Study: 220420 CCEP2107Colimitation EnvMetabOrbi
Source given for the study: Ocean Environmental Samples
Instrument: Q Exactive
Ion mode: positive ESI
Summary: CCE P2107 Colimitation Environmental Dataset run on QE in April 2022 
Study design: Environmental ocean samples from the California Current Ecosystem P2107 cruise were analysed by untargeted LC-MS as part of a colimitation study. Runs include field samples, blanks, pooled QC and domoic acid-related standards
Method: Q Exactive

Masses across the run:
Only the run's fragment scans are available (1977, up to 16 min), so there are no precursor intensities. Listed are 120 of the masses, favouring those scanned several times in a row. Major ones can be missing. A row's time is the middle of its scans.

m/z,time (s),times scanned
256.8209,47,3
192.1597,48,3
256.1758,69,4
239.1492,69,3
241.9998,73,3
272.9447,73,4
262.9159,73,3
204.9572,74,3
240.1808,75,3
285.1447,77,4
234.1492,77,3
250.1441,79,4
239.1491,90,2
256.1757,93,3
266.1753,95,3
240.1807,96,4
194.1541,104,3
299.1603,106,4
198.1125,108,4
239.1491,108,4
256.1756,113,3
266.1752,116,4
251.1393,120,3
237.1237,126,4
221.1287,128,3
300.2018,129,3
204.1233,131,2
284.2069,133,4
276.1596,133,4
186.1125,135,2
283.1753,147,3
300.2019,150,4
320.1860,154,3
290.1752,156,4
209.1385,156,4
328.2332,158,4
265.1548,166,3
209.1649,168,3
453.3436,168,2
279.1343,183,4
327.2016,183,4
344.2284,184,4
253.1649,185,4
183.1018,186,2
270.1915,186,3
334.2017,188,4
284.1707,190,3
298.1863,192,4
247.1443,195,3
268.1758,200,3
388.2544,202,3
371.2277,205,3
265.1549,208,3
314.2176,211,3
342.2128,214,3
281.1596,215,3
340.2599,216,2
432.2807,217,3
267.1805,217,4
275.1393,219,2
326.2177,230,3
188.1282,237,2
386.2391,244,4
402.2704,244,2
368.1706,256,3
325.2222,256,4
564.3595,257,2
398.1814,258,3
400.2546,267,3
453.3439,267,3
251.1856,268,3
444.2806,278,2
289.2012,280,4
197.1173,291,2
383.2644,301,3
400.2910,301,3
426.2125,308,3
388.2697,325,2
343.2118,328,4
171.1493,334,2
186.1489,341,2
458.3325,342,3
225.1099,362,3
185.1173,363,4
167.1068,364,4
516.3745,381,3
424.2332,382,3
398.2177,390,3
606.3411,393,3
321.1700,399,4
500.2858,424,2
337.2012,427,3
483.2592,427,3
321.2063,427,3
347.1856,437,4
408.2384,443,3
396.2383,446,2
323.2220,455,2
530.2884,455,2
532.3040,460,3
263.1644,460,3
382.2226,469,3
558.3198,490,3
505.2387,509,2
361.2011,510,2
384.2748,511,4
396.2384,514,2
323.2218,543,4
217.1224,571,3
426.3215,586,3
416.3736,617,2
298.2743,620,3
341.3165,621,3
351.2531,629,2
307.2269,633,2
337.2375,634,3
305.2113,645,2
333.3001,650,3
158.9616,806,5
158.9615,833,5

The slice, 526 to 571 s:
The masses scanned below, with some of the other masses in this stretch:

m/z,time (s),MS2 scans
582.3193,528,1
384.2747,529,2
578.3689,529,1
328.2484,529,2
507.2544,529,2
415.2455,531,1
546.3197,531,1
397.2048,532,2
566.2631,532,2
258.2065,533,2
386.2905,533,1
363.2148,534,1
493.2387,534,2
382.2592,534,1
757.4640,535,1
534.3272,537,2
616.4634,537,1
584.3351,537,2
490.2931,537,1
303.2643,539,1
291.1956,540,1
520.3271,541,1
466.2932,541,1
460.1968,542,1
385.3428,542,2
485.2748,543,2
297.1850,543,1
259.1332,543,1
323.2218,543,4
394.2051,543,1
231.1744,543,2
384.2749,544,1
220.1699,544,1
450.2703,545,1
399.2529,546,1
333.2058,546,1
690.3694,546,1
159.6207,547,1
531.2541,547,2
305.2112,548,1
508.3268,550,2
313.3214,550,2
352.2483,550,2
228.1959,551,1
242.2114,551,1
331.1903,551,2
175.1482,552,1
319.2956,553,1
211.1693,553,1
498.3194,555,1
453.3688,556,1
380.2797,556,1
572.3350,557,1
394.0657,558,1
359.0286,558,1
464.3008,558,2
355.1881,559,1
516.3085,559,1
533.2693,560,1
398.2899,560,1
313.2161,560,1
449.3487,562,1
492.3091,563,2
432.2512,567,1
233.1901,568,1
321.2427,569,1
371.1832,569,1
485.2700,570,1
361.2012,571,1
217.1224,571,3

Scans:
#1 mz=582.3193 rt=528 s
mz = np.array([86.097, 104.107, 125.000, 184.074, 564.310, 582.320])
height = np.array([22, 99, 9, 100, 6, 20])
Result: Best ion formula, uncertain: C30H49NO8P+. Class: Glycerophospholipids.

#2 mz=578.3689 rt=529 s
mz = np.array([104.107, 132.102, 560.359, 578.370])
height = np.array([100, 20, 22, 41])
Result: Best ion formula, uncertain: C32H52NO8+.

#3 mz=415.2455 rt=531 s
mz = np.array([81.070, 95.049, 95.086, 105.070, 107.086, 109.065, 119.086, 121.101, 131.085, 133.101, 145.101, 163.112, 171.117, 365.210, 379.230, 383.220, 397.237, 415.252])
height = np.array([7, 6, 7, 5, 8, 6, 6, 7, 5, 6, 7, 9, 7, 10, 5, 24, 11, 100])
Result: Neutral losses: CH4O to 383.220. By mass alone: 163.112 C11H15O+, 145.101 C11H13+, 121.101 C9H13+, 107.086 C8H11+, 95.086 C7H11+. Formula: undetermined. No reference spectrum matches.

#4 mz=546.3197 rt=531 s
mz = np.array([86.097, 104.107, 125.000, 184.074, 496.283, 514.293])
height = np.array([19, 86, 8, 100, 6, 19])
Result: Neutral losses: CH4O to 514.293. By mass alone: 104.107 C5H14NO+, 86.097 C5H12N+. Candidate ion formulas, none certain: C27H49NO8P+, score 0.83. Top candidate: [M+H]+ of C27H48NO8P. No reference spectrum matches.

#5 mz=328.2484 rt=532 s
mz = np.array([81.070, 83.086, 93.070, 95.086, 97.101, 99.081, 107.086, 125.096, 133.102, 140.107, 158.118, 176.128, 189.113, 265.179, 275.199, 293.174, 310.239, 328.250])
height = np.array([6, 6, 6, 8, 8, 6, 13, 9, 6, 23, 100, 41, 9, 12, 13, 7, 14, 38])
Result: Neutral losses: H2O to 310.239. Likely CC(C)CC1NC(=O)CCCCCCCC(C)OC(=O)CC1O or a close isomer (C18H33NO4, [M+H]+).

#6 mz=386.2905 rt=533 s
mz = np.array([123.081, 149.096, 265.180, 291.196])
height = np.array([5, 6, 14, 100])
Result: Ion C21H40NO5+, likely [M+NH4]+ of C21H36O5; structure open.

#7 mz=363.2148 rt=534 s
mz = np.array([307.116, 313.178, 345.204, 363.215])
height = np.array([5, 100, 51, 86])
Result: Neutral losses: H2O to 345.204. Best ion formula, uncertain: C19H32NaO5+.

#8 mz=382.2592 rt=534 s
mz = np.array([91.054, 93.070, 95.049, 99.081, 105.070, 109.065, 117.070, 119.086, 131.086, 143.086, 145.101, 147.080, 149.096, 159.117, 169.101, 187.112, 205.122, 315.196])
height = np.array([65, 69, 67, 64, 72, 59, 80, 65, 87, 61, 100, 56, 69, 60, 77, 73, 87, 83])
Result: The ion is C21H36NO5+.

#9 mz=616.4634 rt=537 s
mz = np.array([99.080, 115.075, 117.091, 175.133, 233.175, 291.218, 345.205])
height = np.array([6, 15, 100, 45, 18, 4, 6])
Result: [M+NH4]+ of C30H62O11: PPG (10), CC(O)COC(C)COC(C)COC(C)COC(C)COC(C)COC(C)COC(C)COC(C)COC(C)CO, or an isomer much like it. Class: Organooxygen compounds.
Structure candidates for C30H62O11 [M+NH4]+, most likely first: PPG (10), CC(O)COC(C)COC(C)COC(C)COC(C)COC(C)COC(C)COC(C)COC(C)COC(C)CO, p=0.48; CC(O)COC(C)COC(C)COC(C)COC(C)COCC(C)OCC(C)OCC(C)OCC(C)OCC(C)O, p=0.10; not listed, p=0.42

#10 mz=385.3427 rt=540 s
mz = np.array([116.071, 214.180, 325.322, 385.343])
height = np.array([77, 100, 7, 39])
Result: Ion C22H45N2O3+, likely [M+H]+ of C22H44N2O3; structure open. Class: Organonitrogen compounds.

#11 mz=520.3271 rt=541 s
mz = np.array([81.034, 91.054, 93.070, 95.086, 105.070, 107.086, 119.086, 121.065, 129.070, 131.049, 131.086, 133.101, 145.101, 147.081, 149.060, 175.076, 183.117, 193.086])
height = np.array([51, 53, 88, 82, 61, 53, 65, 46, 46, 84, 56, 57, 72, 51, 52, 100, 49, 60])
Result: Ion C29H46NO7+, likely [M+NH4]+ of C29H42O7; structure open.

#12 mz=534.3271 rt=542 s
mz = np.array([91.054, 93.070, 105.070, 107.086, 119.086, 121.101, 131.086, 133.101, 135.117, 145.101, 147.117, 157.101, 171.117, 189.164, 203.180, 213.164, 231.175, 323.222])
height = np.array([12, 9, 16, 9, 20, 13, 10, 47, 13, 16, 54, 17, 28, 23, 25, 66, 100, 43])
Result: Ion C26H48NO10+, likely [M+NH4]+ of C26H44O10; structure open.

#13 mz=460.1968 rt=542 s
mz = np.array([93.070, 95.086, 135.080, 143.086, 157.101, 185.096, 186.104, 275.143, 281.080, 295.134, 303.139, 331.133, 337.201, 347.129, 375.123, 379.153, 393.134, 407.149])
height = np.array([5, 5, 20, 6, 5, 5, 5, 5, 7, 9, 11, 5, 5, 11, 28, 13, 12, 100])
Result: Ion C24H30NO8+, likely [M+NH4]+ of C24H26O8; structure open.

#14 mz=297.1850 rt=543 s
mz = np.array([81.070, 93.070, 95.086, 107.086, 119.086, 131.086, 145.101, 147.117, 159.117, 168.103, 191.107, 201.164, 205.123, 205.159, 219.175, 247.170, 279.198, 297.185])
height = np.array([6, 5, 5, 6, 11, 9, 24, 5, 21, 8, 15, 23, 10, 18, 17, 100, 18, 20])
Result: The ion is C20H25O2+.

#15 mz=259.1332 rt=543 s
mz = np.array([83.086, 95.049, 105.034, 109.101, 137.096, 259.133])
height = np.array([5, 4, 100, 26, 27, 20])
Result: The ion is C16H19O3+.

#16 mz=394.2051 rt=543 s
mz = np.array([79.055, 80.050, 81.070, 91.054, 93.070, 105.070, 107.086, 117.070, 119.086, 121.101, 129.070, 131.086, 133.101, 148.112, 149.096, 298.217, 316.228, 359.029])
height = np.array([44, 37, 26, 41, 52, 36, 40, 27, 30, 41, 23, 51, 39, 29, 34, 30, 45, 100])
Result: Ion C21H32NO4S+, likely [M+H]+ of C21H31NO4S; structure open.

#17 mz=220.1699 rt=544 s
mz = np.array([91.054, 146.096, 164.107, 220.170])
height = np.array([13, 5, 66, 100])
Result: Neutral losses: C4H8 to 164.107. Ion C14H22NO+, likely [M+H]+ of C14H21NO; structure open.

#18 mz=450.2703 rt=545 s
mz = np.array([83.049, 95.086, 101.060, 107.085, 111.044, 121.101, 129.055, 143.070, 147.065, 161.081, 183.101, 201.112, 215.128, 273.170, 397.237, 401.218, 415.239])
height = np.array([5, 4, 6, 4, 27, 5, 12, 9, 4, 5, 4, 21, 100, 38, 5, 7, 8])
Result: Ion C21H40NO9+, likely [M+NH4]+ of C21H36O9; structure open.

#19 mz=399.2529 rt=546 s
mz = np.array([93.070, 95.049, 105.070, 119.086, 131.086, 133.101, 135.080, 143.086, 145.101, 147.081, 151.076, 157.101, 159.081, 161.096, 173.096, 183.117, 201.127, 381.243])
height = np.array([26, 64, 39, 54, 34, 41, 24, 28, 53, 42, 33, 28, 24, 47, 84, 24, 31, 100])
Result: Ion C25H35O4+, likely [M+H]+ of C25H34O4; structure open. Class: Prenol lipids.

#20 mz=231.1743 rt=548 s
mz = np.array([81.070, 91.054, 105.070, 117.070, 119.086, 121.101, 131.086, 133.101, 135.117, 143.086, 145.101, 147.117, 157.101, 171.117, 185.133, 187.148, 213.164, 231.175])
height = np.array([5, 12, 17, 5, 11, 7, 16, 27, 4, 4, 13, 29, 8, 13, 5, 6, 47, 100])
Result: The ion is C16H23O+.

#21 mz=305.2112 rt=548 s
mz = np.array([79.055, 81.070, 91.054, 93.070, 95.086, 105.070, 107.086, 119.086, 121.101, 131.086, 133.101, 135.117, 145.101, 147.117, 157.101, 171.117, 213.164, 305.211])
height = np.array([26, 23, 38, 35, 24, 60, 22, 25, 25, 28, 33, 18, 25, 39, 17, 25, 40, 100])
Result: The ion is C19H29O3+.

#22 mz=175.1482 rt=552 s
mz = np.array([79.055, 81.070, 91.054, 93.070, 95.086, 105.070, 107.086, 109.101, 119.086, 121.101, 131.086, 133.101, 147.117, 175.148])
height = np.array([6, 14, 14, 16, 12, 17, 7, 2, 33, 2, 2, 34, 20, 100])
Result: The ion is C13H19+.

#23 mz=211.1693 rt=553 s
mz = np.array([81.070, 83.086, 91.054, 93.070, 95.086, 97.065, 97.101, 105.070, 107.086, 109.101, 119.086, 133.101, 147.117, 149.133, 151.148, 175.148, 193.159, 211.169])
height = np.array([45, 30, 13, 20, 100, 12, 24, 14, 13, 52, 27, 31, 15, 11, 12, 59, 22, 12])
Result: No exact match. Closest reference: 3-hydroxylauric acid, CCCCCCCCCC(O)CC(=O)O ([M+H-H2O]+ 199.1693), shifted by +12.0000 (+C). Ion formula C13H23O2+. Treat the relationship as a lead only.

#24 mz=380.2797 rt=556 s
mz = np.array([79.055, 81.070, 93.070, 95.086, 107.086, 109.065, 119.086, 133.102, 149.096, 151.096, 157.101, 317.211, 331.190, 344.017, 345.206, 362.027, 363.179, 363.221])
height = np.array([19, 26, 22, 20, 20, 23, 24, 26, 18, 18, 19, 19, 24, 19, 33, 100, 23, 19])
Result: Ion C22H38NO4+, likely [M+NH4]+ of C22H34O4; structure open.

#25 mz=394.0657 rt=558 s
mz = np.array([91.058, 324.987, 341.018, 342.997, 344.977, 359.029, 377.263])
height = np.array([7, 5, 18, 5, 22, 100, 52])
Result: Likely siloxane background ion.

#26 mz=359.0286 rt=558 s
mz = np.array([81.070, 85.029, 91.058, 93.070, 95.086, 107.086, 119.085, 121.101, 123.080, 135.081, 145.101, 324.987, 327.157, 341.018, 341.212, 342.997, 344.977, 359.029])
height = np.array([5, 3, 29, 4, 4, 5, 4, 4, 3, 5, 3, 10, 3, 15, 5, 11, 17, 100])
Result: Neutral losses: H2O to 341.018. By mass alone: 135.081 C9H11O+, 107.086 C8H11+, 95.086 C7H11+, 93.070 C7H9+, 81.070 C6H9+. Formula: undetermined. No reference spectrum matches.

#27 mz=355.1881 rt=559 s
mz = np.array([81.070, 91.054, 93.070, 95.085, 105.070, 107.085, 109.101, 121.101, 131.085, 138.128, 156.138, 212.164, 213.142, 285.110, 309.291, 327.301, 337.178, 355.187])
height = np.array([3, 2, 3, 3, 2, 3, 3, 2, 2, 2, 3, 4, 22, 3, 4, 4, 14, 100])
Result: Neutral losses: H2O to 337.178. Best ion formula, uncertain: C20H28NaO4+.

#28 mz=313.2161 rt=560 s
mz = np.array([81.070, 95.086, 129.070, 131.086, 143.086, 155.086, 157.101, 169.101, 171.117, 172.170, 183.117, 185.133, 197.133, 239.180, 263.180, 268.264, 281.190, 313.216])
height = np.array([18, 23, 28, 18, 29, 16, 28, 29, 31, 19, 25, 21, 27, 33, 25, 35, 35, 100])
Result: Neutral losses: CH4O to 281.190. The ion is C21H29O2+.

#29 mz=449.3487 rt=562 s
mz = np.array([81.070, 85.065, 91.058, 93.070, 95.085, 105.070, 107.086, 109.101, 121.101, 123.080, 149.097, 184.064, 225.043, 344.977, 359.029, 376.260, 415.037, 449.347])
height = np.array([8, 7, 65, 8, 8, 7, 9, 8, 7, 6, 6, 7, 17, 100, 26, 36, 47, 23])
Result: By mass alone: 109.101 C8H13+, 107.086 C8H11+, 95.085 C7H11+, 93.070 C7H9+, 81.070 C6H9+. Formula: undetermined. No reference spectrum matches.

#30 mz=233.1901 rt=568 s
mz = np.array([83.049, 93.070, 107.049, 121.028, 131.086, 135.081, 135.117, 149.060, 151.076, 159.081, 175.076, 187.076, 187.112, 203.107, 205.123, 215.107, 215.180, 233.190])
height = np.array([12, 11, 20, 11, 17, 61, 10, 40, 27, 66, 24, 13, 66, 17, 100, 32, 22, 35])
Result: Neutral losses: H2O to 215.180. The ion is C16H25O+. Some main peaks are unassigned, so the spectrum may be mixed.

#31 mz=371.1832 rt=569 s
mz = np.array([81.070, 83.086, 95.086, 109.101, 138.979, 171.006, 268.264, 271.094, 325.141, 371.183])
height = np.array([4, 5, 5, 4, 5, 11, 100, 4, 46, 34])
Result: Neutral losses: C2H6O to 325.141. The ion is C20H28NaO5+. This ion alone may not settle the call.

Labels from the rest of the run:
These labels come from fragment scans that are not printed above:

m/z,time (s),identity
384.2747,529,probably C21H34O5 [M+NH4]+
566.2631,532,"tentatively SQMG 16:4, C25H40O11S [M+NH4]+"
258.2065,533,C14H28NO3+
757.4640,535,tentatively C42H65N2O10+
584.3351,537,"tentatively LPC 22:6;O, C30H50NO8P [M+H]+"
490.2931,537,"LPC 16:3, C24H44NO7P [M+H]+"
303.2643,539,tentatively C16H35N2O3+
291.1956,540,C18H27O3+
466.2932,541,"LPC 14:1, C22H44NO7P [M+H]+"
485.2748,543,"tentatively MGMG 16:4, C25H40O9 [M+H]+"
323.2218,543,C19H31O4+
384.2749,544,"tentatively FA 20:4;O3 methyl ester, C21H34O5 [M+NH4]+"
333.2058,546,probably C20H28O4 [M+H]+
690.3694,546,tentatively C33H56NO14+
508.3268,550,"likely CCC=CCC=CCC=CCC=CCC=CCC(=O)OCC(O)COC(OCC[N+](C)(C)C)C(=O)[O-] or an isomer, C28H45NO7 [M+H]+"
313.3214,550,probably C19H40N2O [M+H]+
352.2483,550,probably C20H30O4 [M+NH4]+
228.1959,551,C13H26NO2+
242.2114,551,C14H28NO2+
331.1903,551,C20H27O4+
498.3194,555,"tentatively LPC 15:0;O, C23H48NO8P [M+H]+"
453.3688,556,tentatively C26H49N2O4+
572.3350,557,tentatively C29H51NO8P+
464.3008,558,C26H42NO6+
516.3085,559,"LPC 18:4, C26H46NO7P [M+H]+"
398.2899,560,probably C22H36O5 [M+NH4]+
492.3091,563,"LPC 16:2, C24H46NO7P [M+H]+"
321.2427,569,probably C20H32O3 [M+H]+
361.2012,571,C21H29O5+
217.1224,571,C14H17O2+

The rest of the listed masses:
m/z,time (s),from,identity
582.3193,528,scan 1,tentatively C30H49NO8P+
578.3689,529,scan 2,tentatively C32H52NO8+
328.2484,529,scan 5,"likely CC(C)CC1NC(=O)CCCCCCCC(C)OC(=O)CC1O or an isomer, C18H33NO4 [M+H]+"
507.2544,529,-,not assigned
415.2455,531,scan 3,not assigned
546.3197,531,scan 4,not assigned
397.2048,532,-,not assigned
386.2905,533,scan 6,probably C21H36O5 [M+NH4]+
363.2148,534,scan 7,tentatively C19H32NaO5+
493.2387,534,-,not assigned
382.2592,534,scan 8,C21H36NO5+
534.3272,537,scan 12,probably C26H44O10 [M+NH4]+
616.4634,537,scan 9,"PPG (10) or an isomer, C30H62O11 [M+NH4]+, usually a lab contaminant"
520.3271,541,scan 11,probably C29H42O7 [M+NH4]+
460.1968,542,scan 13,probably C24H26O8 [M+NH4]+
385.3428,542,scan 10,probably C22H44N2O3 [M+H]+
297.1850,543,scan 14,C20H25O2+
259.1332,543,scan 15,C16H19O3+
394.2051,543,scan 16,probably C21H31NO4S [M+H]+
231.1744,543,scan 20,C16H23O+
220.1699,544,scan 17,probably C14H21NO [M+H]+
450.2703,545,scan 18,probably C21H36O9 [M+NH4]+
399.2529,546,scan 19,probably C25H34O4 [M+H]+
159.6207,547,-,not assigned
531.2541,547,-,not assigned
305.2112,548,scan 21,C19H29O3+
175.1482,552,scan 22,C13H19+
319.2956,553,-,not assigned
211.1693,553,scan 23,C13H23O2+
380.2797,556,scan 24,probably C22H34O4 [M+NH4]+
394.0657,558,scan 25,probably a siloxane background ion
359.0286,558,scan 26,not assigned
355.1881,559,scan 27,tentatively C20H28NaO4+
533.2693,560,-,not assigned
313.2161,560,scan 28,C21H29O2+
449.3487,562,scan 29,not assigned
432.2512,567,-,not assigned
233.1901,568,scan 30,probably C16H25O+ (the spectrum may be mixed)
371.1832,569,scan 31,probably C20H28NaO5+
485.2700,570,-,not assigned